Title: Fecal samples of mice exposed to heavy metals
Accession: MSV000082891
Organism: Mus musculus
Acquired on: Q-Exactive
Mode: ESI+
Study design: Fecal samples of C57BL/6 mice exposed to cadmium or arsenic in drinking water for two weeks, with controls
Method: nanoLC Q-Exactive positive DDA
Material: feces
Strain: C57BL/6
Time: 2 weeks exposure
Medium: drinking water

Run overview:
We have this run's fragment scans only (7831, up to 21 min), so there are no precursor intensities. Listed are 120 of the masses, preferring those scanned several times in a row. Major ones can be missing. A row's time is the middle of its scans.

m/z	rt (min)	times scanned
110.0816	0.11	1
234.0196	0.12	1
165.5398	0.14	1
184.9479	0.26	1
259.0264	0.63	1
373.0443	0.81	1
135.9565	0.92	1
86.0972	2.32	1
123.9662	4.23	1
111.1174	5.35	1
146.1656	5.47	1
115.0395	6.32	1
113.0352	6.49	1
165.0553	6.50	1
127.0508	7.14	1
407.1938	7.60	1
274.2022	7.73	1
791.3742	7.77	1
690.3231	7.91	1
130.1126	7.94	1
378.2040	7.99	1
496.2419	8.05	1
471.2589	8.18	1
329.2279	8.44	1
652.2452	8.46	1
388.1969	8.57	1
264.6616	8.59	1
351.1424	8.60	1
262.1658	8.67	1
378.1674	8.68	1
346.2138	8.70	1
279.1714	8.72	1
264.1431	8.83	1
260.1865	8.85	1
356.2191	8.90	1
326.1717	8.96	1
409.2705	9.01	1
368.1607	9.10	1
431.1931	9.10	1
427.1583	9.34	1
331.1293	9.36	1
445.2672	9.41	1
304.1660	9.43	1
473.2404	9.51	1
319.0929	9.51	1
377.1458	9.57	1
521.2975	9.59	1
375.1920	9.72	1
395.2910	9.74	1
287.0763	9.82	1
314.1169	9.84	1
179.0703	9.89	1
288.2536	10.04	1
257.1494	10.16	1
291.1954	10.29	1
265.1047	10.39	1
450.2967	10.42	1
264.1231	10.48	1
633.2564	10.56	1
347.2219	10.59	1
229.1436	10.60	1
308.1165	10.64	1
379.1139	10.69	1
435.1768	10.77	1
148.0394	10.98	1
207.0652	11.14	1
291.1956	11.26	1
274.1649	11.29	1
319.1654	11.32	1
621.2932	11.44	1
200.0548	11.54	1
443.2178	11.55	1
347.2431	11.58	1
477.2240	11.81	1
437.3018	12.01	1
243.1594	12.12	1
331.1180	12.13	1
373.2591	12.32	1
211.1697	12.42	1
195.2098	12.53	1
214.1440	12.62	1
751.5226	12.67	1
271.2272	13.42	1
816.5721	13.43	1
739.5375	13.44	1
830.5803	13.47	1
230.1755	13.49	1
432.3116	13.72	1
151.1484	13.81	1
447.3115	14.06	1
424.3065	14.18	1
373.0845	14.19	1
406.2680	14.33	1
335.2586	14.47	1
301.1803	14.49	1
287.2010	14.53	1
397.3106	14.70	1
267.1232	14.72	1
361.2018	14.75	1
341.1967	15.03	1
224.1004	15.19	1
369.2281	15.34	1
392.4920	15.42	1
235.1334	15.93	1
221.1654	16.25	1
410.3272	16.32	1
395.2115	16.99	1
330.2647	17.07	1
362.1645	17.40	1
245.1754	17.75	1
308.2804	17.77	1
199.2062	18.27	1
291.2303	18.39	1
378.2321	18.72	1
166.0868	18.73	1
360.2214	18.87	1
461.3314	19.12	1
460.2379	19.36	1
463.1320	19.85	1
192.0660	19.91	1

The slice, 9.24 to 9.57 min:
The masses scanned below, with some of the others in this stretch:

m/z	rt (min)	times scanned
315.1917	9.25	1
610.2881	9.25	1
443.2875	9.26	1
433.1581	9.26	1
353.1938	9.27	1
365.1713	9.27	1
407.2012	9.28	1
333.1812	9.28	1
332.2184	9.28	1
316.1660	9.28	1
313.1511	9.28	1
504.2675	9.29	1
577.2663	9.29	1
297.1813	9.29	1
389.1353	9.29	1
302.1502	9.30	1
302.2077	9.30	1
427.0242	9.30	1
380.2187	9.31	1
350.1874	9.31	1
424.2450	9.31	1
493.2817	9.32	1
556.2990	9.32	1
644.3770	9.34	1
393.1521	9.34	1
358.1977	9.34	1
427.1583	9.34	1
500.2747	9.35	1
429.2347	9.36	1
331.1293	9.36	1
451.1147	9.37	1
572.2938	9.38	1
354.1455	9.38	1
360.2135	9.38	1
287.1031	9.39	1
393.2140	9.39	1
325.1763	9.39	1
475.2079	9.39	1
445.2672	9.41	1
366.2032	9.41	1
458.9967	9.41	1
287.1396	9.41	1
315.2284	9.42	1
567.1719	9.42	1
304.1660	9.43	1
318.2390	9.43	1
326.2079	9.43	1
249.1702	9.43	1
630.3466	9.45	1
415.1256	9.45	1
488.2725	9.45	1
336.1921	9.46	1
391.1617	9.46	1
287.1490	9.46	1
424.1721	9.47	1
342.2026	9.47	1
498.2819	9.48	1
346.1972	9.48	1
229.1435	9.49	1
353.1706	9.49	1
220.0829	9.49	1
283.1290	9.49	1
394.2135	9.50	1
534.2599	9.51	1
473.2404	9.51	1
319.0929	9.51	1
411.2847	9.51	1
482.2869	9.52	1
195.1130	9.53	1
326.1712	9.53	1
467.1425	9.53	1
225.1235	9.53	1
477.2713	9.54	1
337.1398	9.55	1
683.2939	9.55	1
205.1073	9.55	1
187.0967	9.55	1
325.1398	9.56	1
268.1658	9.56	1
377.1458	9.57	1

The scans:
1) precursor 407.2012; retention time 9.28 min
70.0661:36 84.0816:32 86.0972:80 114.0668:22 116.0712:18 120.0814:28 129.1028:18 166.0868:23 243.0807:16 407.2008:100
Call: Low-mass fragments fit 120.0814 C8H10N+, 116.0712 C5H10NO2+, 86.0972 C5H12N+, 84.0816 C5H10N+, 70.0661 C4H8N+. Formula: undetermined. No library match.

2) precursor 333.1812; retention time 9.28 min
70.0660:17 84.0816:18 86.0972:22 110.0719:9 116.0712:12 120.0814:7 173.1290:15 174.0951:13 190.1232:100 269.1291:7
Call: Likely formula C18H24N2O4 ([M+H]+, ion C18H25N2O4+). Class: Carboxylic acids and derivatives.
Peak assignments: 70.0660 C4H8N+; 84.0816 C5H10N+; 86.0972 C5H12N+; 116.0712 C5H10NO2+; 120.0814 C8H10N+; 173.1290 C8H17N2O2+ (loss of C10H8O2); 190.1232 C12H16NO+ (loss of C6H9NO3); 269.1291 C16H17N2O2+

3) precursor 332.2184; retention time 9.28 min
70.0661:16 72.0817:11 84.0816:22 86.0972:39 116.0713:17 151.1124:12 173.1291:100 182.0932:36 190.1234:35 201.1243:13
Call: Likely formula C15H29N3O5 ([M+H]+, ion C15H30N3O5+).
Structure candidates for C15H29N3O5 [M+H]+, most likely first: 0.21 Ser-Leu-Leu, CC(C)CC(NC(=O)C(CC(C)C)NC(=O)C(N)CO)C(=O)O; 0.15 Ser-Ile-Ile, CCC(C)C(NC(=O)C(NC(=O)C(N)CO)C(C)CC)C(=O)O; 0.10 Ser-Ile-Leu, CCC(C)C(NC(=O)C(N)CO)C(=O)NC(CC(C)C)C(=O)O; 0.05 Ser-Leu-Ile, CCC(C)C(NC(=O)C(CC(C)C)NC(=O)C(N)CO)C(=O)O; 0.49 none of these
Peak assignments: 70.0661 C4H8N+; 72.0817 C4H10N+; 84.0816 C5H10N+; 86.0972 C5H12N+; 116.0713 C5H10NO2+; 151.1124 C10H15O+ (loss of C5H15N3O4); 173.1291 C8H17N2O2+ (loss of C7H13NO3); 182.0932 C8H12N3O2+; 190.1234 C12H16NO+; 201.1243 C9H17N2O3+ (loss of C6H13NO2)

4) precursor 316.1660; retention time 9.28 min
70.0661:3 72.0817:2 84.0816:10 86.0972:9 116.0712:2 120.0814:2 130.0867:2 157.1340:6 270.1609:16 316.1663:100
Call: Likely formula C17H21N3O3 ([M+H]+, ion C17H22N3O3+). Class: Carboxylic acids and derivatives.
Peak assignments: 70.0661 C4H8N+; 72.0817 C4H10N+; 84.0816 C5H10N+; 86.0972 C5H12N+; 116.0712 C5H10NO2+; 120.0814 C8H10N+ (loss of C9H12N2O3); 130.0867 C6H12NO2+ (loss of C11H10N2O); 157.1340 C8H17N2O+ (loss of C9H5NO2); 270.1609 C16H20N3O+ (loss of CH2O2); 316.1663 precursor

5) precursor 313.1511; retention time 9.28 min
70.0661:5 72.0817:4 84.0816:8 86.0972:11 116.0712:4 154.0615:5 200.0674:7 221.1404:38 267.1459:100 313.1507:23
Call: Ion formula probably C13H21N4O5+.
Peak assignments: 70.0661 C4H8N+; 84.0816 C5H10N+; 86.0972 C5H12N+; 116.0712 C5H10NO2+ (loss of C8H11N3O3); 154.0615 C6H8N3O2+ (loss of C7H13NO3); 200.0674 C7H10N3O4+ (loss of C6H11NO); 267.1459 C12H19N4O3+ (loss of CH2O2); 313.1507 precursor

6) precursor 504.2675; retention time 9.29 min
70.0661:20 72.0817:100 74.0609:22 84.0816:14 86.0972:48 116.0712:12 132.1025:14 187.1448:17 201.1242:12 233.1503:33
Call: Likely formula C21H37N5O9 ([M+H]+, ion C21H38N5O9+).
Peak assignments: 70.0661 C4H8N+; 72.0817 C4H10N+; 74.0609 C3H8NO+; 84.0816 C5H10N+; 86.0972 C5H12N+; 116.0712 C5H10NO2+; 132.1025 C6H14NO2+; 187.1448 C9H19N2O2+; 201.1242 C9H17N2O3+; 233.1503 C10H21N2O4+

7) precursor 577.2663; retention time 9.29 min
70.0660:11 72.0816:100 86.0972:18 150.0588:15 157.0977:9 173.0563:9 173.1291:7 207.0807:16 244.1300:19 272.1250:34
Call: Composition C23H41N6O9S+; not identified further.
Peak assignments: 70.0660 C4H8N+; 72.0816 C4H10N+; 86.0972 C5H12N+; 150.0588 C5H12NO2S+; 157.0977 C7H13N2O2+; 173.0563 C6H9N2O4+; 173.1291 C8H17N2O2+; 244.1300 C10H18N3O4+; 272.1250 C11H18N3O5+

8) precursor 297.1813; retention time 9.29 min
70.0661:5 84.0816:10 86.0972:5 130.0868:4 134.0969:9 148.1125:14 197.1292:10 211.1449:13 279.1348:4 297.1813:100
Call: Ion formula probably C15H25N2O4+.
Peak assignments: 70.0661 C4H8N+; 84.0816 C5H10N+; 86.0972 C5H12N+; 130.0868 C6H12NO2+ (loss of C9H13NO2); 134.0969 C9H12N+ (loss of C6H13NO4); 148.1125 C10H14N+ (loss of C5H11NO4); 197.1292 C10H17N2O2+ (loss of C5H8O2); 211.1449 C11H19N2O2+ (loss of C4H6O2); 297.1813 precursor

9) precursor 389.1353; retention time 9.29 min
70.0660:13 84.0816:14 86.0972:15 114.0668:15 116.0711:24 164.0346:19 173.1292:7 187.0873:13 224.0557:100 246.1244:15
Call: Likely formula C19H20N2O7 ([M+H]+, ion C19H21N2O7+).
Peak assignments: 70.0660 C4H8N+; 84.0816 C5H10N+; 86.0972 C5H12N+; 116.0711 C5H10NO2+; 164.0346 C8H6NO3+; 187.0873 C11H11N2O+; 224.0557 C10H10NO5+ (loss of C9H11NO2)

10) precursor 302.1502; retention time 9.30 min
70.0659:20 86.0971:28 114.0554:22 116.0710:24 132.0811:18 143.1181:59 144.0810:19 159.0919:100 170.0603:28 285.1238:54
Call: Tentative: trp-pro (C16H19N3O3, [M+H]+), NC(Cc1c[nH]c2ccccc12)C(=O)N1CCCC1C(=O)O, or a close isomer.
Peak assignments: 132.0811 C9H10N+ (loss of C7H10N2O3); 144.0810 C10H10N+ (loss of C6H10N2O3); 159.0919 C10H11N2+ (loss of C6H9NO3); 170.0603 C11H8NO+ (loss of C5H12N2O2); 285.1238 C16H17N2O3+ (loss of NH3)

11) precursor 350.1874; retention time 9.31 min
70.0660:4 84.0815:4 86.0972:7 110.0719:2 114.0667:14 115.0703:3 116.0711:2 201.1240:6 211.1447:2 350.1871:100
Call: Low-mass fragments fit 116.0711 C5H10NO2+, 114.0667 C4H8N3O+, 86.0972 C5H12N+, 84.0815 C5H10N+, 70.0660 C4H8N+. Formula: undetermined. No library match.

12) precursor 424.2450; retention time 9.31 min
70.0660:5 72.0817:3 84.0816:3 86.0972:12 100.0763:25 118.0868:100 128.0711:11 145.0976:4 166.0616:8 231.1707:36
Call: Likely formula C21H33N3O6 ([M+H]+, ion C21H34N3O6+). Class: Carboxylic acids and derivatives.
Peak assignments: 70.0660 C4H8N+; 86.0972 C5H12N+; 100.0763 C5H10NO+; 118.0868 C5H12NO2+; 128.0711 C6H10NO2+; 145.0976 C6H13N2O2+; 166.0616 C7H8N3O2+; 231.1707 C11H23N2O3+ (loss of C10H11NO3)

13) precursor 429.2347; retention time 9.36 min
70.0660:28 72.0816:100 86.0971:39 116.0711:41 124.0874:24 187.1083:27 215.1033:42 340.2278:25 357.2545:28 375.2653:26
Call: Likely formula C19H32N4O7 ([M+H]+, ion C19H33N4O7+).
Peak assignments: 70.0660 C4H8N+; 72.0816 C4H10N+; 86.0971 C5H12N+; 116.0711 C5H10NO2+; 124.0874 C6H10N3+; 187.1083 C8H15N2O3+; 215.1033 C9H15N2O4+

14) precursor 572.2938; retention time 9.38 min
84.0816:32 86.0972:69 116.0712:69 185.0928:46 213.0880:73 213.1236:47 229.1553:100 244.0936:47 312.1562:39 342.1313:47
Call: Likely formula C25H41N5O10 ([M+H]+, ion C25H42N5O10+). Class: Polypeptides.
Peak assignments: 84.0816 C5H10N+; 86.0972 C5H12N+; 116.0712 C5H10NO2+; 185.0928 C8H13N2O3+; 213.0880 C9H13N2O4+; 213.1236 C10H17N2O3+; 229.1553 C11H21N2O3+; 244.0936 C9H14N3O5+; 312.1562 C14H22N3O5+; 342.1313 C14H20N3O7+

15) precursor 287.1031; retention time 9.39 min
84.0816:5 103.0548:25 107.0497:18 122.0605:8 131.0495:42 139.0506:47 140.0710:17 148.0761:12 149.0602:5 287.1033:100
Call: Ion C15H15N2O4+; neutral C15H14N2O4, RDBE 10; structure open.
Peak assignments: 84.0816 C5H10N+; 103.0548 C8H7+ (loss of C7H8N2O4); 107.0497 C7H7O+ (loss of C8H8N2O3); 122.0605 C7H8NO+ (loss of C8H7NO3); 131.0495 C9H7O+ (loss of C6H8N2O3); 139.0506 C6H7N2O2+ (loss of C9H8O2); 140.0710 C7H10NO2+ (loss of C8H5NO2); 148.0761 C9H10NO+ (loss of C6H5NO3); 149.0602 C9H9O2+ (loss of C6H6N2O2); 287.1033 precursor

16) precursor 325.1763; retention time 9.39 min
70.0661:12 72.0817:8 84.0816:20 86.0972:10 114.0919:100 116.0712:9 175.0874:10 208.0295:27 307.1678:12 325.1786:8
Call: Ion formula probably C16H25N2O5+.
Peak assignments: 70.0661 C4H8N+; 72.0817 C4H10N+; 84.0816 C5H10N+; 86.0972 C5H12N+; 114.0919 C6H12NO+; 116.0712 C5H10NO2+; 175.0874 C10H11N2O+ (loss of C6H14O4); 307.1678 C16H23N2O4+ (loss of H2O); 325.1786 precursor

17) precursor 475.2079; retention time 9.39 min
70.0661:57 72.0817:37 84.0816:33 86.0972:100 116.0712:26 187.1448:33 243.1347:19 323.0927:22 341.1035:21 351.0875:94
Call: Low-mass fragments fit 116.0712 C5H10NO2+, 86.0972 C5H12N+, 84.0816 C5H10N+, 72.0817 C4H10N+, 70.0661 C4H8N+. Formula: undetermined. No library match.

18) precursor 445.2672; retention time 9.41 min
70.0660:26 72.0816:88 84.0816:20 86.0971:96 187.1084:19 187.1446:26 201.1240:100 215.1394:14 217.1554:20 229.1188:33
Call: Likely formula C20H36N4O7 ([M+H]+, ion C20H37N4O7+).
Structure candidates for C20H36N4O7 [M+H]+, most likely first: 0.09 CC(C)C(N)C(=O)NC(CCC(=O)O)C(=O)NC(C(=O)NC(C(=O)O)C(C)C)C(C)C (in silico); 0.03 CC(C)C(NC(=O)C(NC(=O)C(NC(=O)C(N)CCC(=O)O)C(C)C)C(C)C)C(=O)O (in silico); 0.88 none of these
Peak assignments: 70.0660 C4H8N+; 72.0816 C4H10N+; 84.0816 C5H10N+; 86.0971 C5H12N+; 187.1084 C8H15N2O3+; 187.1446 C9H19N2O2+; 201.1240 C9H17N2O3+; 215.1394 C10H19N2O3+; 217.1554 C10H21N2O3+; 229.1188 C10H17N2O4+

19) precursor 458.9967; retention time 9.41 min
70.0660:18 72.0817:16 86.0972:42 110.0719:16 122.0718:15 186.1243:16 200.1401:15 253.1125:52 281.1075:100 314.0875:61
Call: Low-mass fragments fit 122.0718 C6H8N3+, 86.0972 C5H12N+, 72.0817 C4H10N+, 70.0660 C4H8N+. Formula: undetermined. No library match.

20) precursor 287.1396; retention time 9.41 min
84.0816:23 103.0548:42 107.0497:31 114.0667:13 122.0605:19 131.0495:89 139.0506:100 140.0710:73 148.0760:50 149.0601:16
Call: Composition C16H19N2O3+; not identified further. May be an in-source fragment.
Peak assignments: 84.0816 C5H10N+; 103.0548 C8H7+ (loss of C8H12N2O3); 107.0497 C7H7O+ (loss of C9H12N2O2); 122.0605 C7H8NO+ (loss of C9H11NO2); 131.0495 C9H7O+ (loss of C7H12N2O2); 139.0506 C6H7N2O2+ (loss of C10H12O); 140.0710 C7H10NO2+ (loss of C9H9NO); 148.0760 C9H10NO+ (loss of C7H9NO2); 149.0601 C9H9O2+ (loss of C7H10N2O)

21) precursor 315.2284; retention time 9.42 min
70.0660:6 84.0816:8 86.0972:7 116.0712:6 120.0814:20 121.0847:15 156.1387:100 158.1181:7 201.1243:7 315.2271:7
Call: Likely formula C16H30N2O4 ([M+H]+, ion C16H31N2O4+). Class: Carboxylic acids and derivatives.
Peak assignments: 70.0660 C4H8N+; 84.0816 C5H10N+; 86.0972 C5H12N+; 116.0712 C5H10NO2+ (loss of C11H21NO2); 120.0814 C8H10N+; 156.1387 C9H18NO+ (loss of C7H13NO3); 158.1181 C8H16NO2+ (loss of C8H15NO2); 201.1243 C9H17N2O3+ (loss of C7H14O); 315.2271 precursor

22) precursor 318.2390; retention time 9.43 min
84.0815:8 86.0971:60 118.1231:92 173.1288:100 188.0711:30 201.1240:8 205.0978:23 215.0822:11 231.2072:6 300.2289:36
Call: Likely formula C15H31N3O4 ([M+H]+, ion C15H32N3O4+).
Peak assignments: 84.0815 C5H10N+; 86.0971 C5H12N+; 118.1231 C6H16NO+; 173.1288 C8H17N2O2+ (loss of C7H15NO2); 201.1240 C9H17N2O3+ (loss of C6H15NO); 231.2072 C12H27N2O2+ (loss of C3H5NO2); 300.2289 C15H30N3O3+ (loss of H2O)

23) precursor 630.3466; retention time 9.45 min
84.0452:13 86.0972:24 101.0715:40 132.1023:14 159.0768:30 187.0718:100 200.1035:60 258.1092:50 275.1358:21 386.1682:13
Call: Likely formula C27H47N7O10 ([M+H]+, ion C27H48N7O10+). Class: Carboxylic acids and derivatives.
Peak assignments: 84.0452 C4H6NO+; 86.0972 C5H12N+; 101.0715 C4H9N2O+; 132.1023 C6H14NO2+; 159.0768 C6H11N2O3+; 187.0718 C7H11N2O4+; 200.1035 C8H14N3O3+; 258.1092 C10H16N3O5+; 275.1358 C10H19N4O5+; 386.1682 C15H24N5O7+

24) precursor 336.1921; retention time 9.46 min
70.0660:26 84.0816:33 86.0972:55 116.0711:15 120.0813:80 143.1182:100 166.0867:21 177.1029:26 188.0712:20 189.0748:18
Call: Likely formula C17H25N3O4 ([M+H]+, ion C17H26N3O4+).
Peak assignments: 70.0660 C4H8N+; 84.0816 C5H10N+; 86.0972 C5H12N+; 116.0711 C5H10NO2+; 120.0813 C8H10N+; 143.1182 C7H15N2O+ (loss of C10H11NO3); 166.0867 C9H12NO2+ (loss of C8H14N2O2); 177.1029 C10H13N2O+ (loss of C7H13NO3); 188.0712 C11H10NO2+ (loss of C6H16N2O2)

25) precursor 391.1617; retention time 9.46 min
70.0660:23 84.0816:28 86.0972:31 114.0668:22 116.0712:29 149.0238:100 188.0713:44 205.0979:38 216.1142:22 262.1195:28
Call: Likely formula C18H22N4O6 ([M+H]+, ion C18H23N4O6+).
Structure candidates for C18H22N4O6 [M+H]+, most likely first: 0.09 NC(CCC(=O)NCC(=O)NC(Cc1c[nH]c2ccccc12)C(=O)O)C(=O)O (in silico); 0.06 NC(CCC(=O)O)C(=O)NCC(=O)NC(Cc1c[nH]c2ccccc12)C(=O)O; 0.04 NCC(=O)NC(Cc1c[nH]c2ccccc12)C(=O)NC(CCC(=O)O)C(=O)O; 0.03 NCC(=O)NC(CCC(=O)O)C(=O)NC(Cc1c[nH]c2ccccc12)C(=O)O; 0.78 none of these
Peak assignments: 70.0660 C4H8N+; 84.0816 C5H10N+; 86.0972 C5H12N+; 114.0668 C4H8N3O+; 116.0712 C5H10NO2+; 149.0238 C8H5O3+; 188.0713 C11H10NO2+; 205.0979 C11H13N2O2+ (loss of C7H10N2O4); 216.1142 C12H14N3O+ (loss of C6H9NO5); 262.1195 C13H16N3O3+ (loss of C5H7NO3)

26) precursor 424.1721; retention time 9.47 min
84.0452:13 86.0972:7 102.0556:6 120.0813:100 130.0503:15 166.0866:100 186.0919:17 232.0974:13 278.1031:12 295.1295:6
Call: Likely formula C19H25N3O8 ([M+H]+, ion C19H26N3O8+).
Structure candidates for C19H25N3O8 [M+H]+, most likely first: 0.17 NC(CCC(=O)NC(CCC(=O)NC(Cc1ccccc1)C(=O)O)C(=O)O)C(=O)O (in silico); 0.03 NC(CCC(=O)NC(CCC(=O)O)C(=O)NC(Cc1ccccc1)C(=O)O)C(=O)O (in silico); 0.80 none of these
Peak assignments: 84.0452 C4H6NO+; 86.0972 C5H12N+; 102.0556 C4H8NO2+; 120.0813 C8H10N+; 130.0503 C5H8NO3+; 166.0866 C9H12NO2+; 186.0919 C12H12NO+; 232.0974 C13H14NO3+ (loss of C6H12N2O5); 278.1031 C14H16NO5+ (loss of C5H10N2O3); 295.1295 C14H19N2O5+ (loss of C5H7NO3)

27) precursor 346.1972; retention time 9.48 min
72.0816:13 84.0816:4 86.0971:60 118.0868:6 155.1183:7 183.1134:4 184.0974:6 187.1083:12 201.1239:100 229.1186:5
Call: Likely formula C15H27N3O6 ([M+H]+, ion C15H28N3O6+).
Structure candidates for C15H27N3O6 [M+H]+, most likely first: 0.14 Leu-Asp-Val, CC(C)CC(N)C(=O)NC(CC(=O)O)C(=O)NC(C(=O)O)C(C)C; 0.13 Asp-Leu-Val, CC(C)CC(NC(=O)C(N)CC(=O)O)C(=O)NC(C(=O)O)C(C)C; 0.08 Asp-Ile-Val, CCC(C)C(NC(=O)C(N)CC(=O)O)C(=O)NC(C(=O)O)C(C)C; 0.05 Ile-Asp-Val, CCC(C)C(N)C(=O)NC(CC(=O)O)C(=O)NC(C(=O)O)C(C)C; 0.60 none of these
Peak assignments: 72.0816 C4H10N+; 86.0971 C5H12N+; 118.0868 C5H12NO2+; 155.1183 C8H15N2O+ (loss of C7H13NO5); 184.0974 C9H14NO3+ (loss of C6H14N2O3); 187.1083 C8H15N2O3+ (loss of C7H13NO3); 201.1239 C9H17N2O3+ (loss of C6H11NO3); 229.1186 C10H17N2O4+ (loss of C5H11NO2)

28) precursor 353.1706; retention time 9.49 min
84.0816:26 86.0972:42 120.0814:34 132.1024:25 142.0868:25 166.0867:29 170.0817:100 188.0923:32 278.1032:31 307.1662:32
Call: Likely formula C17H24N2O6 ([M+H]+, ion C17H25N2O6+). Class: Carboxylic acids and derivatives.
Structure candidates for C17H24N2O6 [M+H]+, most likely first: 0.13 CC(O)CNC(CCC(=O)NC(Cc1ccccc1)C(=O)O)C(=O)O (in silico); 0.03 CC(CO)NC(CCC(=O)NC(Cc1ccccc1)C(=O)O)C(=O)O (in silico); 0.84 none of these
Peak assignments: 84.0816 C5H10N+; 86.0972 C5H12N+; 120.0814 C8H10N+; 132.1024 C6H14NO2+; 142.0868 C7H12NO2+; 166.0867 C9H12NO2+ (loss of C8H13NO4); 170.0817 C8H12NO3+ (loss of C9H13NO3); 188.0923 C8H14NO4+ (loss of C9H11NO2); 278.1032 C14H16NO5+ (loss of C3H9NO); 307.1662 C16H23N2O4+ (loss of CH2O2)

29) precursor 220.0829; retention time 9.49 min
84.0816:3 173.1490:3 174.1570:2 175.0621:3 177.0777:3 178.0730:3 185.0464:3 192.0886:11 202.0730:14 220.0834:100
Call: Likely formula C9H9N5O2 ([M+H]+, ion C9H10N5O2+). Class: Pteridines and derivatives.
Structure candidates for C9H9N5O2 [M+H]+, most likely first: 0.31 2-amino-6-propanoyl-3H-pteridin-4-one, CCC(=O)c1cnc2nc(N)[nH]c(=O)c2n1; 0.04 2-amino-7-propanoyl-3H-pteridin-4-one, CCC(=O)c1cnc2c(=O)[nH]c(N)nc2n1; 0.04 Nc1nc2n[nH]c(CC#CCO)c2c(=O)[nH]1; 0.04 2-amino-6-[(E)-prop-1-enyl]-3,8-dihydropteridine-4,7-dione, CC=Cc1nc2c(=O)[nH]c(N)nc2[nH]c1=O; 0.57 none of these
Peak assignments: 175.0621 C8H7N4O+ (loss of CH3NO); 177.0777 C8H9N4O+ (loss of HNCO); 178.0730 C7H8N5O+ (loss of C2H2O); 185.0464 C9H5N4O+ (loss of H2O + NH3); 192.0886 C8H10N5O+ (loss of CO); 202.0730 C9H8N5O+ (loss of H2O); 220.0834 precursor

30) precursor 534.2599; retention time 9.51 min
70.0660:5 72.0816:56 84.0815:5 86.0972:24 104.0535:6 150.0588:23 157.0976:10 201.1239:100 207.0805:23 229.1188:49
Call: Composition C22H40N5O8S+; not identified further. Class: Polypeptides.
Peak assignments: 70.0660 C4H8N+; 72.0816 C4H10N+; 84.0815 C5H10N+; 86.0972 C5H12N+; 104.0535 C4H10NS+; 150.0588 C5H12NO2S+; 157.0976 C7H13N2O2+; 201.1239 C9H17N2O3+; 229.1188 C10H17N2O4+

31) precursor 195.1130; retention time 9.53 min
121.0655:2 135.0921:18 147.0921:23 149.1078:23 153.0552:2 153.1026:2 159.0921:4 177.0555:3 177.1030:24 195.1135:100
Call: Composition C10H15N2O2+; not identified further.
Peak assignments: 121.0655 C8H9O+ (loss of C2H6N2O); 135.0921 C8H11N2+ (loss of C2H4O2); 147.0921 C9H11N2+ (loss of CH4O2); 149.1078 C9H13N2+ (loss of CH2O2); 153.1026 C8H13N2O+ (loss of C2H2O); 159.0921 C10H11N2+ (loss of 2 H2O); 177.1030 C10H13N2O+ (loss of H2O); 195.1135 precursor

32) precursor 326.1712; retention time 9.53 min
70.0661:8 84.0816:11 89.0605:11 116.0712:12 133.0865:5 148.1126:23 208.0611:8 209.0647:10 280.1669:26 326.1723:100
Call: Likely formula C15H23N3O5 ([M+H]+, ion C15H24N3O5+). A better scan would help confirm this.
Peak assignments: 70.0661 C4H8N+; 84.0816 C5H10N+; 89.0605 C4H9O2+; 116.0712 C5H10NO2+; 133.0865 C6H13O3+ (loss of C9H11N3O2); 148.1126 C10H14N+ (loss of C5H10N2O5); 208.0611 C10H10NO4+ (loss of C5H14N2O); 280.1669 C14H22N3O3+ (loss of CH2O2); 326.1723 precursor

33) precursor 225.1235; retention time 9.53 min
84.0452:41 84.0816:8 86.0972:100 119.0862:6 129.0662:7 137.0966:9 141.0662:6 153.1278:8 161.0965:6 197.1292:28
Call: Composition C11H17N2O3+; not identified further.
Peak assignments: 84.0452 C4H6NO+ (loss of C7H11NO2); 84.0816 C5H10N+ (loss of C6H7NO3); 86.0972 C5H12N+ (loss of C6H5NO3); 119.0862 C9H11+ (loss of C2H6N2O3); 129.0662 C5H9N2O2+ (loss of C6H8O); 137.0966 C9H13O+ (loss of C2H4N2O2); 141.0662 C6H9N2O2+ (loss of C5H8O); 153.1278 C10H17O+ (loss of CN2O2); 197.1292 C10H17N2O2+ (loss of CO)

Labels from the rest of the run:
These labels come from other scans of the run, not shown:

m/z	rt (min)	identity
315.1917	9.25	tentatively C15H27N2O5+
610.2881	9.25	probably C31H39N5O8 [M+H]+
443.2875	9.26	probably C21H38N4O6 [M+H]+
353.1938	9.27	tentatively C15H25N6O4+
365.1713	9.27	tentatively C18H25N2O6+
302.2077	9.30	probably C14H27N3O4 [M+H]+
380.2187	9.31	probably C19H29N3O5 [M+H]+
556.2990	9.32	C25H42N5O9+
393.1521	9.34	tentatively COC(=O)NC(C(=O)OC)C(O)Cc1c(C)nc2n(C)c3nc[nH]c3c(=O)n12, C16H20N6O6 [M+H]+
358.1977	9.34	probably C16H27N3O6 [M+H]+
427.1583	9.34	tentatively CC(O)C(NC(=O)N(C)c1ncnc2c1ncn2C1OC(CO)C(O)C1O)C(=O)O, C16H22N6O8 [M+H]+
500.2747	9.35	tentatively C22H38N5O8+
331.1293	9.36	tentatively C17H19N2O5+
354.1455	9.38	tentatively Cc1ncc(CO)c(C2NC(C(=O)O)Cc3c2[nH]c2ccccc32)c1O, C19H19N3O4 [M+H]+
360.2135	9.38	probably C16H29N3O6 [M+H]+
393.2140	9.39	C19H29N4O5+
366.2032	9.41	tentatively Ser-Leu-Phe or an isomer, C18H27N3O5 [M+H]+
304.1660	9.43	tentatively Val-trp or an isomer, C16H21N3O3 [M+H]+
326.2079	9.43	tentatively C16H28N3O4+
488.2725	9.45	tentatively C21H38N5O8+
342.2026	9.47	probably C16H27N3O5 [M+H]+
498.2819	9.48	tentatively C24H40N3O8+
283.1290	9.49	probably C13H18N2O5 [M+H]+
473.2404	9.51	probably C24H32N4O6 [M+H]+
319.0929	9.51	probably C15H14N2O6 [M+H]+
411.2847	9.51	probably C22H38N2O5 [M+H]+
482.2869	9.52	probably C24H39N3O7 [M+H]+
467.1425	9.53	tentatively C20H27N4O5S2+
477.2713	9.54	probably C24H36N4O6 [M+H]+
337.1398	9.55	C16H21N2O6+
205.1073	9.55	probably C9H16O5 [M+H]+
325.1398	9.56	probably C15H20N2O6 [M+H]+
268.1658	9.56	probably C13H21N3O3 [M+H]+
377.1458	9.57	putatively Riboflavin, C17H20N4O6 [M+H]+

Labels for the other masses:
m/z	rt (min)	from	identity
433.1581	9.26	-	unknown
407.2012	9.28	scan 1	unknown
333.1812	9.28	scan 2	probably C18H24N2O4 [M+H]+
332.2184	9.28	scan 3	probably C15H29N3O5 [M+H]+
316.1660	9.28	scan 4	probably C17H21N3O3 [M+H]+
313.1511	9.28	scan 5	tentatively C13H21N4O5+
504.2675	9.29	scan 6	probably C21H37N5O9 [M+H]+
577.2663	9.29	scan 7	C23H41N6O9S+
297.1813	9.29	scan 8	tentatively C15H25N2O4+
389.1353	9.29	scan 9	probably C19H20N2O7 [M+H]+
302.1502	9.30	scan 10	tentatively trp-pro or an isomer, C16H19N3O3 [M+H]+
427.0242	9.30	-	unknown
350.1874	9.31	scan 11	unknown
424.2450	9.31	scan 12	probably C21H33N3O6 [M+H]+
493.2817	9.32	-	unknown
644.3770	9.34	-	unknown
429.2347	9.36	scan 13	probably C19H32N4O7 [M+H]+
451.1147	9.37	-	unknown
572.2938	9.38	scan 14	probably C25H41N5O10 [M+H]+
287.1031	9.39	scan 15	C15H15N2O4+
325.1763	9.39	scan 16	tentatively C16H25N2O5+
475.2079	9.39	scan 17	unknown
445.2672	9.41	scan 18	probably C20H36N4O7 [M+H]+
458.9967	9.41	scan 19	unknown
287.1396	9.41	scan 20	probably C16H19N2O3+
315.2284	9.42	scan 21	probably C16H30N2O4 [M+H]+
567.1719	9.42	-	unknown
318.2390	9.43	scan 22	probably C15H31N3O4 [M+H]+
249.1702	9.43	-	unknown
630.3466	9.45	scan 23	probably C27H47N7O10 [M+H]+
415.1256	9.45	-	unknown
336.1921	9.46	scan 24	probably C17H25N3O4 [M+H]+
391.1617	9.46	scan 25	probably C18H22N4O6 [M+H]+
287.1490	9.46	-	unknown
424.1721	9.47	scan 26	probably C19H25N3O8 [M+H]+
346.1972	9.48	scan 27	probably C15H27N3O6 [M+H]+
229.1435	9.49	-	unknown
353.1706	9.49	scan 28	probably C17H24N2O6 [M+H]+
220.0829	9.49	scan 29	probably C9H9N5O2 [M+H]+
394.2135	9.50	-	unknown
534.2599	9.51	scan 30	C22H40N5O8S+
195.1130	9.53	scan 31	C10H15N2O2+
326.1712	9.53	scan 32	probably C15H23N3O5 [M+H]+
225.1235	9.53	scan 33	C11H17N2O3+
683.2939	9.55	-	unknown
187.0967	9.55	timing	probably [M+H-H2O]+ of the molecule that gives 205.1073 (C9H16O5)

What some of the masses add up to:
- At 9.55 min, 2 masses probably come from one molecule, C9H16O5: 205.1073 [M+H]+ and 187.0967 [M+H-H2O]+.